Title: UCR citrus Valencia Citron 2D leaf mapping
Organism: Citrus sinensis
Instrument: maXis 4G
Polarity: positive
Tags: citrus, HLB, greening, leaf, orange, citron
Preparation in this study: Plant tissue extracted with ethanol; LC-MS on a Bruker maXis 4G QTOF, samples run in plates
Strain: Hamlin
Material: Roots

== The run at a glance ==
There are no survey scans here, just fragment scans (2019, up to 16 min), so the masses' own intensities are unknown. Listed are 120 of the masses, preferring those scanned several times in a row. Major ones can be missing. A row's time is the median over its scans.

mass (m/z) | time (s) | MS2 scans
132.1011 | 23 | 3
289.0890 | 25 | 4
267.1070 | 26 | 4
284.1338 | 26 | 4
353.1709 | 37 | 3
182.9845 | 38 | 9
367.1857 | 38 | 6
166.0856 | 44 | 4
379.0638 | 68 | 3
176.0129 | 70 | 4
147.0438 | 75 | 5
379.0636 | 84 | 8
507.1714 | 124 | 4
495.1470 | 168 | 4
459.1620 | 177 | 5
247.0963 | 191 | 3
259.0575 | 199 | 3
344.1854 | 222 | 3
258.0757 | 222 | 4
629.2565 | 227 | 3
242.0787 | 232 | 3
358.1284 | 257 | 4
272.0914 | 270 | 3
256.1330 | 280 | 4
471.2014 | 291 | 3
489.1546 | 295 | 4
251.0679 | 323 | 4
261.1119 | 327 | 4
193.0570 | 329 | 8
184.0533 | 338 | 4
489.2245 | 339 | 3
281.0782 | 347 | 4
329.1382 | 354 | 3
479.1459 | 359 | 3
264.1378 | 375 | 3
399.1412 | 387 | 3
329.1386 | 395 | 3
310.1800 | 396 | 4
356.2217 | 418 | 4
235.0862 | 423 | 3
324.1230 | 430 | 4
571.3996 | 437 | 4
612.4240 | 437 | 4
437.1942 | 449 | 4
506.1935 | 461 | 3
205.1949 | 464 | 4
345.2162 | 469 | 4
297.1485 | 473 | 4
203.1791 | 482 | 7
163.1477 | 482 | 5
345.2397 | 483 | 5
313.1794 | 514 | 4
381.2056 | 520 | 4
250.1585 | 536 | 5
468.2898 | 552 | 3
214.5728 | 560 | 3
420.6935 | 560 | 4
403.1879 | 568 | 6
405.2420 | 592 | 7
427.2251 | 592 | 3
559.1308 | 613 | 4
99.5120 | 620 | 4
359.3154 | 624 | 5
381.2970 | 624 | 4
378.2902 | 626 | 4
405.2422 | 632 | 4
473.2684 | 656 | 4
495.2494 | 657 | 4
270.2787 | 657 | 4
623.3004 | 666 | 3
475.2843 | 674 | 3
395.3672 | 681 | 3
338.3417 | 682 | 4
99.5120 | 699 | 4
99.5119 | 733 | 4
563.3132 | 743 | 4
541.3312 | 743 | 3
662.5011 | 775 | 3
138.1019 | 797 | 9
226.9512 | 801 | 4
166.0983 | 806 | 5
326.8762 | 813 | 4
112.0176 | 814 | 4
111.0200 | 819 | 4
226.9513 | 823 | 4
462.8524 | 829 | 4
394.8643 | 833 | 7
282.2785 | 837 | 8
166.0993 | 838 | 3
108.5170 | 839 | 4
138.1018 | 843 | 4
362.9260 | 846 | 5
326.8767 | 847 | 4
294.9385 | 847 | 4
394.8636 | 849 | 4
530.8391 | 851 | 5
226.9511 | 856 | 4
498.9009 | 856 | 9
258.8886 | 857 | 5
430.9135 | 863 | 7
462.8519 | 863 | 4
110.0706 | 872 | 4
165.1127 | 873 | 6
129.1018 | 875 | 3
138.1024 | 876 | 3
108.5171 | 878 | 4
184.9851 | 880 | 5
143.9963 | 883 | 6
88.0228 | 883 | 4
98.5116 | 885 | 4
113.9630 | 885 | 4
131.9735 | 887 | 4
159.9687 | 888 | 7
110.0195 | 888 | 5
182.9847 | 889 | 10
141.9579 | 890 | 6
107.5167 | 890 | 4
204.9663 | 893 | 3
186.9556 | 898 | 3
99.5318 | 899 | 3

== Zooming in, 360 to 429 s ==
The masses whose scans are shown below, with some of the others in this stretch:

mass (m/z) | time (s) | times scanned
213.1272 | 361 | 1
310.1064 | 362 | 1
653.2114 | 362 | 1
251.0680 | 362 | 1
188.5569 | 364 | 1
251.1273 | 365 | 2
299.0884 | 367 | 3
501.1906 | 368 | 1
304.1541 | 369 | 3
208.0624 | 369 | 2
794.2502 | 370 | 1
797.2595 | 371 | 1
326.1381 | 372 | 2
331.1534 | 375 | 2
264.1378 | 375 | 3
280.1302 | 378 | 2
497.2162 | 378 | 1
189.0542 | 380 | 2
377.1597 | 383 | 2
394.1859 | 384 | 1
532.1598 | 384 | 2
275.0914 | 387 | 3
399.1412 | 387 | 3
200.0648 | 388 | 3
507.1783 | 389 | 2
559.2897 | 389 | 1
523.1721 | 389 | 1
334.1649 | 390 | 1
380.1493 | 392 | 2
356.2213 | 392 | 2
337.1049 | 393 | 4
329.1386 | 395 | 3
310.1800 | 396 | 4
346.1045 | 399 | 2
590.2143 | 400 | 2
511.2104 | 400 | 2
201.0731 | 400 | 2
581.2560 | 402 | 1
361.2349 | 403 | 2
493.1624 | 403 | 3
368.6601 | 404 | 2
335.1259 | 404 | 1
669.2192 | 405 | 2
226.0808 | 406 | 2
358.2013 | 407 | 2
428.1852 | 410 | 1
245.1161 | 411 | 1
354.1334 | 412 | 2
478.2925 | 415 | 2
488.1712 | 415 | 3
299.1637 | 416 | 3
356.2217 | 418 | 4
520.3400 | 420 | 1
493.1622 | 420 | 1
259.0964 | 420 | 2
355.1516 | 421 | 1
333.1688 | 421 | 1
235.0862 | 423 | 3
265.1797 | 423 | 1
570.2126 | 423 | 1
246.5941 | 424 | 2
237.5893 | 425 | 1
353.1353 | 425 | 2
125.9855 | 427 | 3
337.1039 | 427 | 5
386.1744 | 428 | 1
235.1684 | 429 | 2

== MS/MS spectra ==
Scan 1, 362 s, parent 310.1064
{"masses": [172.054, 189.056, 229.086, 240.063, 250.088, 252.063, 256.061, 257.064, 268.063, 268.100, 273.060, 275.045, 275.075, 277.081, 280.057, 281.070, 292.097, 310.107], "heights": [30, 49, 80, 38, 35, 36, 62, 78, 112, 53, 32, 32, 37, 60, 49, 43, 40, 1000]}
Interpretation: Best ion formula, uncertain: C18H16NO4+.

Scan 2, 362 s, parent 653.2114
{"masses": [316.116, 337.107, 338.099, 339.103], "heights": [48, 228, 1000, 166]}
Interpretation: C34H34N2NaO10+; most likely C17H17NO5 as [2M+Na]+. No structure assigned. Another ion of the same compound would help confirm this.

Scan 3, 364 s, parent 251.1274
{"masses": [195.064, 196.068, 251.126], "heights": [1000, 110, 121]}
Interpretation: C14H19O4+; most likely C14H18O4 as [M+H]+. No structure assigned.
Peak assignments:
  251.126 C14H19O4+ (precursor)
  195.064 C10H11O4+ (loss of C4H8)

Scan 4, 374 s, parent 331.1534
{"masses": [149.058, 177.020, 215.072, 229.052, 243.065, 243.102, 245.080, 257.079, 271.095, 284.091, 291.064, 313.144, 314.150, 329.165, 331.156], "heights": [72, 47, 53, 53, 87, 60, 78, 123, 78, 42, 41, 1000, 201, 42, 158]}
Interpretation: C19H23O5+; most likely C19H22O5 as [M+H]+. No structure assigned.
Peak assignments:
  331.156 C19H23O5+ (precursor)
  313.144 C19H21O4+ (loss of H2O)
  271.095 C16H15O4+ (loss of C3H8O)
  257.079 C15H13O4+ (loss of C4H10O)
  245.080 C14H13O4+ (loss of C5H10O)
  243.102 C15H15O3+ (loss of C4H8O2)
  243.065 C14H11O4+ (loss of C5H12O)
  215.072 C13H11O3+ (loss of C6H12O2)
  177.020 C9H5O4+ (loss of C10H18O)

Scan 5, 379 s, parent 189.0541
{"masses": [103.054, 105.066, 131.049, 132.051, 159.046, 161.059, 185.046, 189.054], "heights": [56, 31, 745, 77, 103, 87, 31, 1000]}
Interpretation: The ion is C11H9O3+. May be an in-source fragment.
Peak assignments:
  189.054 C11H9O3+ (precursor)
  161.059 C10H9O2+ (loss of CO)
  131.049 C9H7O+ (loss of C2H2O2)
  103.054 C8H7+ (loss of C3H2O3)

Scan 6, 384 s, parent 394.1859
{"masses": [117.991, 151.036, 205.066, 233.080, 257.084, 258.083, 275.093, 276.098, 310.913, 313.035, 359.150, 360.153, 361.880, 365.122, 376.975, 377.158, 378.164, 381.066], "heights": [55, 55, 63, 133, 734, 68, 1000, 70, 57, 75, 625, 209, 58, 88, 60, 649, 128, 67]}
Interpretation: C20H28NO7+; most likely C20H24O7 as [M+NH4]+. No structure assigned.
Peak assignments:
  377.158 C20H25O7+ (loss of NH3)
  359.150 C20H23O6+ (loss of H2O + NH3)
  275.093 C15H15O5+ (loss of C5H13NO2)
  233.080 C13H13O4+ (loss of C7H15NO3)
  205.066 C15H9O+
Ranked candidates for C20H24O7 [M+NH4]+:
  Grandmarin isovalerate, COc1cc2c(c3oc(=O)ccc13)C(O)C(OC(=O)CC(C)C)C(C)(C)O2 0.06
  COc1ccc2ccc(=O)oc2c1C1OC1C(C)(O)COC(=O)CC(C)C 0.04
  something else 0.90

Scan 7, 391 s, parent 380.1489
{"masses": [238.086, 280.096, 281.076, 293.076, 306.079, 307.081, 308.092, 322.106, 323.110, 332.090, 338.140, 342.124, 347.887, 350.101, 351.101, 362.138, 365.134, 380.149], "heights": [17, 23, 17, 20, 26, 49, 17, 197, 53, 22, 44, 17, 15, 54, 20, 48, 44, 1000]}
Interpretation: C22H22NO5+; most likely C22H21NO5 as [M+H]+. No structure assigned.
Peak assignments:
  380.149 C22H22NO5+ (precursor)
  362.138 C22H20NO4+ (loss of H2O)
  350.101 C20H16NO5+ (loss of C2H6)
  338.140 C20H20NO4+ (loss of C2H2O)
  332.090 C20H14NO4+
  322.106 C19H16NO4+ (loss of C3H6O)
  308.092 C18H14NO4+ (loss of C4H8O)
  280.096 C17H14NO3+ (loss of C5H8O2)
  238.086 C15H12NO2+ (loss of C7H10O3)

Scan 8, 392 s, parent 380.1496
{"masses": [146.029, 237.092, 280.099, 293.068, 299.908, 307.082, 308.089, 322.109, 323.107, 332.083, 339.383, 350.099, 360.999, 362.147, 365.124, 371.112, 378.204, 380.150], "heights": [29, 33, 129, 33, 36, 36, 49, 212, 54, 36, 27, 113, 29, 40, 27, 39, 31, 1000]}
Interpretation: Best ion formula, uncertain: C22H22NO5+.
Peak assignments:
  380.150 C22H22NO5+ (precursor)
  350.099 C20H16NO5+ (loss of C2H6)
  322.109 C19H16NO4+ (loss of C3H6O)
  308.089 C18H14NO4+ (loss of C4H8O)
  280.099 C17H14NO3+ (loss of C5H8O2)
  237.092 C16H13O2+ (loss of C6H9NO3)
Ranked candidates for C22H21NO5 [M+H]+:
  N-methyl-2,3,7,8-tetramethoxybenzophenanthridine-6(5H)-one, COc1cc2ccc3c4ccc(OC)c(OC)c4c(=O)n(C)c3c2cc1OC 0.10
  COc1cc2c(c3c1c(=O)c1cc(OC(C)=O)ccc1n3C)C=CC(C)(C)O2 0.09
  2,3,8,9-tetramethoxy-5-methylbenzo[c]phenanthridin-6-one, COc1cc2ccc3c4cc(OC)c(OC)cc4c(=O)n(C)c3c2cc1OC 0.05
  something else 0.76

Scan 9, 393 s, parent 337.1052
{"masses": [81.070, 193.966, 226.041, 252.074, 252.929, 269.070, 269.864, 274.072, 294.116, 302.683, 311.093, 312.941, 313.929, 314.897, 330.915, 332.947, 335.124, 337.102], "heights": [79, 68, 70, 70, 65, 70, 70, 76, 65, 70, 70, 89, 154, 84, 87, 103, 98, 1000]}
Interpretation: Best ion formula, uncertain: C18H18NaO5+. A better scan would help confirm this.

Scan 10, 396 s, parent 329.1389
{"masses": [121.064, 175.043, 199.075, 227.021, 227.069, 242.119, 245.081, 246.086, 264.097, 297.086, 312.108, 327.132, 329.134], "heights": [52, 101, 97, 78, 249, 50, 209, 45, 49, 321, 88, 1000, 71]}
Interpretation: Best ion formula, uncertain: C19H21O5+. A better scan would help confirm this. Much of the strong signal is not assigned to this ion.

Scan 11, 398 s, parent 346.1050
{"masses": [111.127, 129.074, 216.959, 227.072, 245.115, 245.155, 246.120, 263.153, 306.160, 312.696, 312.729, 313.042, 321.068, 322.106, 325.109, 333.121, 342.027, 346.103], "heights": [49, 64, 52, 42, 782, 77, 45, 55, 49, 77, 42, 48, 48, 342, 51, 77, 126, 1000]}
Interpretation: Best ion formula, uncertain: C19H17NNaO4+. Another ion of the same compound would help confirm this.

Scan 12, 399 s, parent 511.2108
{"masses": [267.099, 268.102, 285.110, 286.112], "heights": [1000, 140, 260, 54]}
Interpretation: Best ion formula, uncertain: C30H32NaO6+.

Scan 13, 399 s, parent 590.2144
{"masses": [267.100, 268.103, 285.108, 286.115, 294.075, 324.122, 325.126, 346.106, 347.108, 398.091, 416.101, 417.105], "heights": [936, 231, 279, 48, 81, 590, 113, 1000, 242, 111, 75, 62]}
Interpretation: Best ion formula, uncertain: C34H33NNaO7+.
Peak assignments:
  285.108 C15H18NaO4+

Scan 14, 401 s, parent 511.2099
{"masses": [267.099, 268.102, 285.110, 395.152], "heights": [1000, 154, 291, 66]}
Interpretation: Best ion formula, uncertain: C30H32NaO6+.

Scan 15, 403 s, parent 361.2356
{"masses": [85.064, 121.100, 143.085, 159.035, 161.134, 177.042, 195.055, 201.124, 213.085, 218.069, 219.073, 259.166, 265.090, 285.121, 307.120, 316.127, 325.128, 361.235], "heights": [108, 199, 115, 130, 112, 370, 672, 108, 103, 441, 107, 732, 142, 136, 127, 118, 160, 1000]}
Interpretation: Best ion formula, uncertain: C20H34NaO4+. A better scan would help confirm this. Much of the strong signal is not assigned to this ion.

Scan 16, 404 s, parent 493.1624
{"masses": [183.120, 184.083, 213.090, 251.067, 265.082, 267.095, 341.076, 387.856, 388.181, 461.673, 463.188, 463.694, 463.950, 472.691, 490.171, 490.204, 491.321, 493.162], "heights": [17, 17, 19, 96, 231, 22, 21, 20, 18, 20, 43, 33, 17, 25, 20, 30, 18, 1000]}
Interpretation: C29H26NaO6+; most likely C29H26O6 as [M+Na]+. No structure assigned. A better scan would help confirm this.
Peak assignments:
  493.162 C29H26NaO6+ (precursor)
  341.076 C20H14NaO4+ (loss of C9H12O2)
  265.082 C15H14NaO3+
  251.067 C14H12NaO3+

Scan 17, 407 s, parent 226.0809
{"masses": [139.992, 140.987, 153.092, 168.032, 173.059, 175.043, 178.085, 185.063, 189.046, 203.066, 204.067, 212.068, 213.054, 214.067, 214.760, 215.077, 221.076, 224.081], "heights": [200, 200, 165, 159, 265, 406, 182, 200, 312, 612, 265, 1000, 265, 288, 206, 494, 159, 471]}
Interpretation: Not annotated.

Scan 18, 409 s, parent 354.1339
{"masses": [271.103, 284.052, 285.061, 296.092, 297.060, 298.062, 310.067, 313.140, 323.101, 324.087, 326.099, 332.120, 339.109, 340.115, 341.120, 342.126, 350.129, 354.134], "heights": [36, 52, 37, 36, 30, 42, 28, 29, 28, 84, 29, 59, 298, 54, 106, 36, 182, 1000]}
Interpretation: Best ion formula, uncertain: C20H20NO5+. A better scan would help confirm this.

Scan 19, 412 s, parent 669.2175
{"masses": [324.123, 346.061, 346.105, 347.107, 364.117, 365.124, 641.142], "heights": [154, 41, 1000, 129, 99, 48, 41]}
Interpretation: The ion is C38H34N2NaO8+.

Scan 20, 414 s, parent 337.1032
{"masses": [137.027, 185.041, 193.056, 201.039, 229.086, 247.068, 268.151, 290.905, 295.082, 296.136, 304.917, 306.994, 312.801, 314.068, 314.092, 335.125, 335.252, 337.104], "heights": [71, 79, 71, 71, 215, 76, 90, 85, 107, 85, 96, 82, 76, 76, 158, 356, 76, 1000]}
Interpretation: Best ion formula, uncertain: C18H18NaO5+. A better scan would help confirm this.

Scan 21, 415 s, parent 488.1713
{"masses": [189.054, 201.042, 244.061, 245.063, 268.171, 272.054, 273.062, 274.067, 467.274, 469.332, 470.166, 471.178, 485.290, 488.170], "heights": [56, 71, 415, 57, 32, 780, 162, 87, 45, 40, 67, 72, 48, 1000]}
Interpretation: Candidate ion formulas, none certain: C25H30NO7S+, score 0.09.

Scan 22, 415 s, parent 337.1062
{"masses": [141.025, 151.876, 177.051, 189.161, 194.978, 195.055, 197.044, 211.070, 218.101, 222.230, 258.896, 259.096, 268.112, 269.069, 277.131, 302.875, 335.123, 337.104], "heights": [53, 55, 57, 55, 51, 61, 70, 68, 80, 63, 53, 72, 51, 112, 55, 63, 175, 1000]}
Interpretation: Best ion formula, uncertain: C20H17O5+. A better scan would help confirm this.

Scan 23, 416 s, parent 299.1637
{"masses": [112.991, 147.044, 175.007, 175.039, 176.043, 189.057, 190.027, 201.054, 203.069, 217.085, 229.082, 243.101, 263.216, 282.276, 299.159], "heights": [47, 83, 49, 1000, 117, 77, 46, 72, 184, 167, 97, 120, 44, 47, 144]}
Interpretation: C19H23O3+; most likely C19H22O3 as [M+H]+. No structure assigned. A better scan would help confirm this.
Peak assignments:
  243.101 C15H15O3+ (loss of C4H8)
  217.085 C13H13O3+ (loss of C6H10)
  203.069 C12H11O3+ (loss of C7H12)
  201.054 C12H9O3+ (loss of C7H14)
  175.039 C10H7O3+ (loss of C9H16)
  147.044 C9H7O2+ (loss of C10H16O)

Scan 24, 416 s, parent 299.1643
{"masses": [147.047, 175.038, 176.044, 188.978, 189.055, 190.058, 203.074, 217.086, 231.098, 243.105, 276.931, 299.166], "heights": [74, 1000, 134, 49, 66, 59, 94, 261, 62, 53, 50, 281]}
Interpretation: The ion is C19H23O3+. A better scan would help confirm this.
Peak assignments:
  299.166 C19H23O3+ (precursor)
  217.086 C13H13O3+ (loss of C6H10)
  189.055 C11H9O3+ (loss of C8H14)
  175.038 C10H7O3+ (loss of C9H16)

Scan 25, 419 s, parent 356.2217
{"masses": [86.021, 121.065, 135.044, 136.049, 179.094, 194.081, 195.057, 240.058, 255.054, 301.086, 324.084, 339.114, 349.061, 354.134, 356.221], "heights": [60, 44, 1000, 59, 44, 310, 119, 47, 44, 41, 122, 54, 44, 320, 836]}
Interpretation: Best ion formula, uncertain: C22H30NO3+. A better scan would help confirm this.
Peak assignments:
  356.221 C22H30NO3+ (precursor)
  194.081 C10H12NO3+ (loss of C12H18)
  135.044 C8H7O2+
  121.065 C8H9O+

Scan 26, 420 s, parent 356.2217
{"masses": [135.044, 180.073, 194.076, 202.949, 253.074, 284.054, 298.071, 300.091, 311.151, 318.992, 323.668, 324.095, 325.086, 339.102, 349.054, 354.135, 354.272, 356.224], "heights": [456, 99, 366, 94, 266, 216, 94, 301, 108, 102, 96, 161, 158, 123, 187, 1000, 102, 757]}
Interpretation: Best ion formula, uncertain: C22H30NO3+. A better scan would help confirm this.

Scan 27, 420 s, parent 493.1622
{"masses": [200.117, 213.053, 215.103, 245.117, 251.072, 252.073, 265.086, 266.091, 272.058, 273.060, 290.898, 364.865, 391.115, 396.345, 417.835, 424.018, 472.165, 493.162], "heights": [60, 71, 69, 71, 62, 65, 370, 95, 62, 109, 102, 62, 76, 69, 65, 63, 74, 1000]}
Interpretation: Best ion formula, uncertain: C29H26NaO6+. A better scan would help confirm this.

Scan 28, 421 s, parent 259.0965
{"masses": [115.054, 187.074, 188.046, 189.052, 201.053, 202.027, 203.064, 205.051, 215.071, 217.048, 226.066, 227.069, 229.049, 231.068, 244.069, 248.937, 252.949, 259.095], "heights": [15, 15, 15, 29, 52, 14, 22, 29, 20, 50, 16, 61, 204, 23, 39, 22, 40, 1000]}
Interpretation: C15H15O4+; most likely C15H14O4 as [M+H]+. No structure assigned.
Peak assignments:
  259.095 C15H15O4+ (precursor)
  229.049 C13H9O4+ (loss of C2H6)
  227.069 C14H11O3+ (loss of CH4O)
  217.048 C12H9O4+ (loss of C3H6)
  215.071 C13H11O3+ (loss of C2H4O)
  205.051 C11H9O4+ (loss of C4H6)
  201.053 C12H9O3+ (loss of C3H6O)
  187.074 C12H11O2+ (loss of C3H4O2)
  115.054 C9H7+ (loss of C6H8O4)
Ranked candidates for C15H14O4 [M+H]+:
  Xanthoxyletin, COc1c2c(cc3oc(=O)ccc13)OC(C)(C)C=C2 0.24
  5-Methoxyseselin, COc1cc2c(c3oc(=O)ccc13)C=CC(C)(C)O2 0.07
  something else 0.69

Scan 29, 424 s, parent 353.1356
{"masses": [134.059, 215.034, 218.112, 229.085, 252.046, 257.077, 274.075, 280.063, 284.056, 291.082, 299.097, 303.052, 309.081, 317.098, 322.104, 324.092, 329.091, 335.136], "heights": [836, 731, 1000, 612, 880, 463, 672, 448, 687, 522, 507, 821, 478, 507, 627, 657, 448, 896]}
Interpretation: Best ion formula, uncertain: C21H21O5+. A better scan would help confirm this. Much of the strong signal is not assigned to this ion.

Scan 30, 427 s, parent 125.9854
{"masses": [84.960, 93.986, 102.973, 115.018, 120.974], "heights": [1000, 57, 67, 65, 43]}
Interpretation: Likely calcium adduct ion: CaC3H4NO2+. A better scan would help confirm this.

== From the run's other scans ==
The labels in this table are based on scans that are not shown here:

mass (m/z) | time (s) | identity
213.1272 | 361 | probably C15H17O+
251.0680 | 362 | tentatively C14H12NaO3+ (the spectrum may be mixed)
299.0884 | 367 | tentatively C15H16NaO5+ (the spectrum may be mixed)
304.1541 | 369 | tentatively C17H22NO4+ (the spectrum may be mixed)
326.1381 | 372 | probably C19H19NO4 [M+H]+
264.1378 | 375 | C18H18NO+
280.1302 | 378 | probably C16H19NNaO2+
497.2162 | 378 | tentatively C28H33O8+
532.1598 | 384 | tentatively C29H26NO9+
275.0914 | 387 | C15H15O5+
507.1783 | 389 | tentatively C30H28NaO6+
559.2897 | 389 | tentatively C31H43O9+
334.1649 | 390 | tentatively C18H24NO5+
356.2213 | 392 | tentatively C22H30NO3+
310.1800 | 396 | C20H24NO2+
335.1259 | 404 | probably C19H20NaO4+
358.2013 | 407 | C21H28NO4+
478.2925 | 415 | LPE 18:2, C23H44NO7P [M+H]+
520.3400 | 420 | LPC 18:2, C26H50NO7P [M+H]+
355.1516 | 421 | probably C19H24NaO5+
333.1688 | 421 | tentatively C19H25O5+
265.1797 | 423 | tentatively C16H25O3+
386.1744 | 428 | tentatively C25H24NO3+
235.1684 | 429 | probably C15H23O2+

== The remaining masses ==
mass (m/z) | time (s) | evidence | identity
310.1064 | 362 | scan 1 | tentatively C18H16NO4+
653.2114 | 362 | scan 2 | probably C17H17NO5 [2M+Na]+
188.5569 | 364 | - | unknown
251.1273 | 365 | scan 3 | probably C14H18O4 [M+H]+
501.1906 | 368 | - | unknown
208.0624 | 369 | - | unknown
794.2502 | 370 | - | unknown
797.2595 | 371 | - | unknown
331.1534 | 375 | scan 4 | probably C19H22O5 [M+H]+
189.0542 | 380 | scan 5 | C11H9O3+
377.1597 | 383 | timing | probably [M+H]+ of the molecule that gives 394.1859 (C20H24O7)
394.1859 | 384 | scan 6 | probably C20H24O7 [M+NH4]+
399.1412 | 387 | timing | probably [M+Na]+ of the molecule that gives 394.1859 (C20H24O7)
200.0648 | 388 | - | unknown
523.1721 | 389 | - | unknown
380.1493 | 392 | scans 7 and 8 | probably C22H21NO5 [M+H]+
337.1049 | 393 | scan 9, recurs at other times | tentatively C18H18NaO5+ (perhaps background, or a peak's tail)
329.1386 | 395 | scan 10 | tentatively C19H21O5+ (the spectrum may be mixed)
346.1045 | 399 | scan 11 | tentatively C19H17NNaO4+
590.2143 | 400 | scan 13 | tentatively C34H33NNaO7+
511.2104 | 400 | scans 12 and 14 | tentatively C30H32NaO6+
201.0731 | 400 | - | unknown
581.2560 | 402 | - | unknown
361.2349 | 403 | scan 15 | tentatively C20H34NaO4+ (the spectrum may be mixed)
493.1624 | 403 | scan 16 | probably C29H26O6 [M+Na]+
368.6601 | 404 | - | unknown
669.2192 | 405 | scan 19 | C38H34N2NaO8+
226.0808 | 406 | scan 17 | unknown
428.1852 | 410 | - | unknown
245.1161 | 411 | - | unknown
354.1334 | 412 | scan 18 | tentatively C20H20NO5+
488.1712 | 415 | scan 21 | unknown
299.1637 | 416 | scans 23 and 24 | probably C19H22O3 [M+H]+
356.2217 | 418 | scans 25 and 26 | tentatively C22H30NO3+
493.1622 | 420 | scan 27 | tentatively C29H26NaO6+
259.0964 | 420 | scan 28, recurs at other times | probably C15H14O4 [M+H]+ (perhaps background, or a peak's tail)
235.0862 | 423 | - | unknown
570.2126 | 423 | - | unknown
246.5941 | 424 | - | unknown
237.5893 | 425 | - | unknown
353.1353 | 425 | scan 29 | tentatively C21H21O5+ (the spectrum may be mixed)
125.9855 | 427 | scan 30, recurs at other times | probably a calcium adduct ion (perhaps background, or a peak's tail)
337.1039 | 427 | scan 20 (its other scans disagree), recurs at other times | tentatively C18H18NaO5+ (perhaps background, or a peak's tail)

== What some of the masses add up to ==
- At 384 s, 3 masses probably come from one molecule, C20H24O7: 394.1859 [M+NH4]+, 377.1597 [M+H]+ and 399.1412 [M+Na]+.